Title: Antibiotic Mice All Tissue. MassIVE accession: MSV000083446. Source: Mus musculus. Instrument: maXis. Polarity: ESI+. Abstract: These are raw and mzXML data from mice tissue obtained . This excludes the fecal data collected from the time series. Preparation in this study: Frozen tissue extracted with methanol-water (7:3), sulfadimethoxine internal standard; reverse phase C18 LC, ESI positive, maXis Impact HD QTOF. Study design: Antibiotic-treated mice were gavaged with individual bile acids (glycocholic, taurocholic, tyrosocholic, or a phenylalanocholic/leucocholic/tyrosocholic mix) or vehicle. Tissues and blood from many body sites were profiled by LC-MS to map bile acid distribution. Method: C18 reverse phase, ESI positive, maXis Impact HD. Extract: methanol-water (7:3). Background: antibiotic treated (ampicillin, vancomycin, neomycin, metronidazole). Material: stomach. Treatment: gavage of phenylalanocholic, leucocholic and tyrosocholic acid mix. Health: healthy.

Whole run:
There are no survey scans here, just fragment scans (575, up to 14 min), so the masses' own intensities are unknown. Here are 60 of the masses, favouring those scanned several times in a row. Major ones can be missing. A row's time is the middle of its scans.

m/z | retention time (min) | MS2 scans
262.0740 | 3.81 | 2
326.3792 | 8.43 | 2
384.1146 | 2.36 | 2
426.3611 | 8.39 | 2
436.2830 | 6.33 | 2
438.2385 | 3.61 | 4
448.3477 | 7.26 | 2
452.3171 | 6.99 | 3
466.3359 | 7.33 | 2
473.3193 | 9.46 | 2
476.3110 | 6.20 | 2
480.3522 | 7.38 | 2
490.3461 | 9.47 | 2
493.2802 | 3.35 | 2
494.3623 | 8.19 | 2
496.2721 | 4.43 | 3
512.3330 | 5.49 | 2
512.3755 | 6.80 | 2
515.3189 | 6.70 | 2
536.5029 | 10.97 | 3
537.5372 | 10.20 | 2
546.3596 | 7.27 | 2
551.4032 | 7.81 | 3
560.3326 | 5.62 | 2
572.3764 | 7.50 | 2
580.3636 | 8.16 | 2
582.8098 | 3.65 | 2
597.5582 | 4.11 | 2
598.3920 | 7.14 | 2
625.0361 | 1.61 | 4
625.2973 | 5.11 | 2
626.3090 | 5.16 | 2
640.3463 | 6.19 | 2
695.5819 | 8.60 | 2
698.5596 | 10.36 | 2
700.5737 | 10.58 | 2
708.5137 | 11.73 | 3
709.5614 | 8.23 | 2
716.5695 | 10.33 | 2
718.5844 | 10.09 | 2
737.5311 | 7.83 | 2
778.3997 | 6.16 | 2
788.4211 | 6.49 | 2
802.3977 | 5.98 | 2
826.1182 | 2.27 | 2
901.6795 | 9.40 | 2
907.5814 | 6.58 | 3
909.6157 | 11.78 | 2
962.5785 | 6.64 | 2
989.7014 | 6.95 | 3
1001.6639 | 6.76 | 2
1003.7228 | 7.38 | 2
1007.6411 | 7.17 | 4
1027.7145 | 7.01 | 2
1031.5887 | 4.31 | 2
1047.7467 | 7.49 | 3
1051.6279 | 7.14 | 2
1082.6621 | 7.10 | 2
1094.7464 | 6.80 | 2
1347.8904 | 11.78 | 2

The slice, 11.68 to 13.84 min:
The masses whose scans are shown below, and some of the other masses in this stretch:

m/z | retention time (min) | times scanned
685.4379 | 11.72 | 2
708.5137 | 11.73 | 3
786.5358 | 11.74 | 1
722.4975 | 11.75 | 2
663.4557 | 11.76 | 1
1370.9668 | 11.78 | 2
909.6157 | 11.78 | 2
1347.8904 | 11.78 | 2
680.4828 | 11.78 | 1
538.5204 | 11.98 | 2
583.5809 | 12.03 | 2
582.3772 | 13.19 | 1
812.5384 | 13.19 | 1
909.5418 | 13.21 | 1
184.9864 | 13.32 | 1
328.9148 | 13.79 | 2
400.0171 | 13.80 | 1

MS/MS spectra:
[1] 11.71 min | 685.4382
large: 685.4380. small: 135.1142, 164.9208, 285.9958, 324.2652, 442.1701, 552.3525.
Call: Ion formula probably C42H63NaO4P+. Another ion of the same compound would help confirm this.

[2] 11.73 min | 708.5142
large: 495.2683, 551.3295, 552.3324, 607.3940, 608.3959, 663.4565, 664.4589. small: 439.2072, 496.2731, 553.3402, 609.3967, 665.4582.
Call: Losses from the precursor: C2H7N to 663.4565. Formula candidates: C37H75NO9P+ 0.10. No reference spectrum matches.

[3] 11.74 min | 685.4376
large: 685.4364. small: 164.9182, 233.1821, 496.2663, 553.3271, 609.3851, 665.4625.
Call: Ion formula probably C42H63NaO4P+. Another ion of the same compound would help confirm this.

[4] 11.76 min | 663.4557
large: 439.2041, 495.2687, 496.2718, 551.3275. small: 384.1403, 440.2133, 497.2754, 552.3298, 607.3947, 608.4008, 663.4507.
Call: Neutral formula C42H63O4P ([M+H]+); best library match Tris(2,4-di-tert-butylphenyl)phosphate, SMILES CC(C)(C)c1ccc(OP(=O)(Oc2ccc(C(C)(C)C)cc2C(C)(C)C)Oc2ccc(C(C)(C)C)cc2C(C)(C)C)c(C(C)(C)C)c1. Compound class: Organic phosphoric acids and derivatives.
Assigned peaks: 439.2041 C26H32O4P+; 495.2687 C30H40O4P+ (loss of C12H24); 551.3275 C34H48O4P+ (loss of C8H16); 607.3947 C38H56O4P+ (loss of C4H8); 663.4507 C42H64O4P+ (precursor)

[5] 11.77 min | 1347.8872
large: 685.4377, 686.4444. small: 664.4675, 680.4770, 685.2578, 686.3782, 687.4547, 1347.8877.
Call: Comes out with scan 4, and the two masses fit one molecule, C42H63O4P, as [M+H]+ there and [2M+Na]+ here. So this ion is probably C84H126NaO8P2+.

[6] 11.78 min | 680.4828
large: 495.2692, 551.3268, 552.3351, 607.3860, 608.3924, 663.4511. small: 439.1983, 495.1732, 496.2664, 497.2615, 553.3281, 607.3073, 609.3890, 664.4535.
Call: Comes out with scan 4, and the two masses fit one molecule, C42H63O4P, as [M+H]+ there and [M+NH4]+ here. That would make the ion C42H67NO4P+.
Assigned peaks: 439.1983 C26H32O4P+; 495.2692 C30H40O4P+ (loss of C12H27N); 551.3268 C34H48O4P+ (loss of C8H19N); 607.3860 C38H56O4P+ (loss of C4H11N); 608.3924 C37H55NO4P+ (loss of C5H12); 663.4511 C42H64O4P+ (loss of NH3)

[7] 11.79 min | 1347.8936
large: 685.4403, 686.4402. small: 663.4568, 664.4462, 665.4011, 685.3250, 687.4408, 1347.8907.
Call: Comes out with scan 4, and the two masses fit one molecule, C42H63O4P, as [M+H]+ there and [2M+Na]+ here. The ion is then C84H126NaO8P2+.

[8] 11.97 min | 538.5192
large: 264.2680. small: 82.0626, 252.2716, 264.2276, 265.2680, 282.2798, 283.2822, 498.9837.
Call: [M+H]+ of Cer 18:1;O2/16:0, C34H67NO3 (rule-based lipid annotation). Double-bond positions are not determined.
Assigned peaks: 264.2680 C18H34N+; 282.2798 C18H36NO+

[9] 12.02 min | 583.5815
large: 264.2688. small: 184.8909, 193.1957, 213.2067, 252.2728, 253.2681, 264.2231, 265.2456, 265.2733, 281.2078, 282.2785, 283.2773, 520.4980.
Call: Tentatively the lipid Cer 36:1;O2 (C36H71NO3, [M+NH4]+). Estimated probability 0.57.
Assigned peaks: 193.1957 C14H25+; 264.2688 C18H34N+; 281.2078 C17H29O3+; 282.2785 C18H36NO+; 283.2773 C17H35N2O+

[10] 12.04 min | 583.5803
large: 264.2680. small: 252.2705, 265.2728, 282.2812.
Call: Tentatively the lipid Cer 36:1;O2 (C36H71NO3, [M+NH4]+). Estimated probability 0.60.
Assigned peaks: 252.2705 C17H34N+; 264.2680 C18H34N+; 282.2812 C18H36NO+

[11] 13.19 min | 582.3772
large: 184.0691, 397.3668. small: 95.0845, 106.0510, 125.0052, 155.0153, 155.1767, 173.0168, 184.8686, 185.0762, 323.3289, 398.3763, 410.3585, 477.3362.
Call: The ion is C28H57NO9P+. Estimated probability 0.99. Likely class: Glycerophospholipids.
Assigned peaks: 95.0845 C7H11+; 106.0510 C3H8NO3+; 323.3289 C22H43O+; 397.3668 C25H49O3+ (loss of C3H8NO6P)

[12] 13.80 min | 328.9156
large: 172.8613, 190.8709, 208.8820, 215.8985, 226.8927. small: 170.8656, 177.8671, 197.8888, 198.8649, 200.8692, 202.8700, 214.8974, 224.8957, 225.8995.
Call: Likely inorganic or metal-containing ion. Estimated probability 0.80.

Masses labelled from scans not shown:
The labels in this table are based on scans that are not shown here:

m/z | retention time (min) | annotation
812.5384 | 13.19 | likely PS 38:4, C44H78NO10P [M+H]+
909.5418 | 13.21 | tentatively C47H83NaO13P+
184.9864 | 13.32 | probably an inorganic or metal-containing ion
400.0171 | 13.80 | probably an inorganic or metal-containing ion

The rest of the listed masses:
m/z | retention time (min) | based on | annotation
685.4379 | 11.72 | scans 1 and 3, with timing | probably [M+Na]+ of the molecule that gives 663.4557 (putatively Tris(2,4-di-tert-butylphenyl)phosphate), usually a lab contaminant
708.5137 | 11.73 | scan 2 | no label
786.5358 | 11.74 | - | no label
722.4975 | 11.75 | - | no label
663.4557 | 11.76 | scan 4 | putatively Tris(2,4-di-tert-butylphenyl)phosphate, C42H63O4P [M+H]+, usually a lab contaminant
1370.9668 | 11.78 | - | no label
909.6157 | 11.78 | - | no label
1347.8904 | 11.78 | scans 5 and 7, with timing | probably [2M+Na]+ of the molecule that gives 663.4557 (putatively Tris(2,4-di-tert-butylphenyl)phosphate), usually a lab contaminant
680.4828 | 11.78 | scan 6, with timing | probably [M+NH4]+ of the molecule that gives 663.4557 (putatively Tris(2,4-di-tert-butylphenyl)phosphate), usually a lab contaminant
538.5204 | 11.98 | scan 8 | Cer 18:1;O2/16:0, C34H67NO3 [M+H]+
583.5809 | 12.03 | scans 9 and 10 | tentatively Cer 36:1;O2, C36H71NO3 [M+NH4]+
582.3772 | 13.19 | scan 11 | C28H57NO9P+
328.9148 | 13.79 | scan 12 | probably an inorganic or metal-containing ion

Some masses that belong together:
- At 11.76 min, 4 masses probably come from one molecule, putatively Tris(2,4-di-tert-butylphenyl)phosphate (C42H63O4P), usually a lab contaminant: 663.4557 [M+H]+, 685.4379 [M+Na]+, 680.4828 [M+NH4]+ and 1347.8904 [2M+Na]+.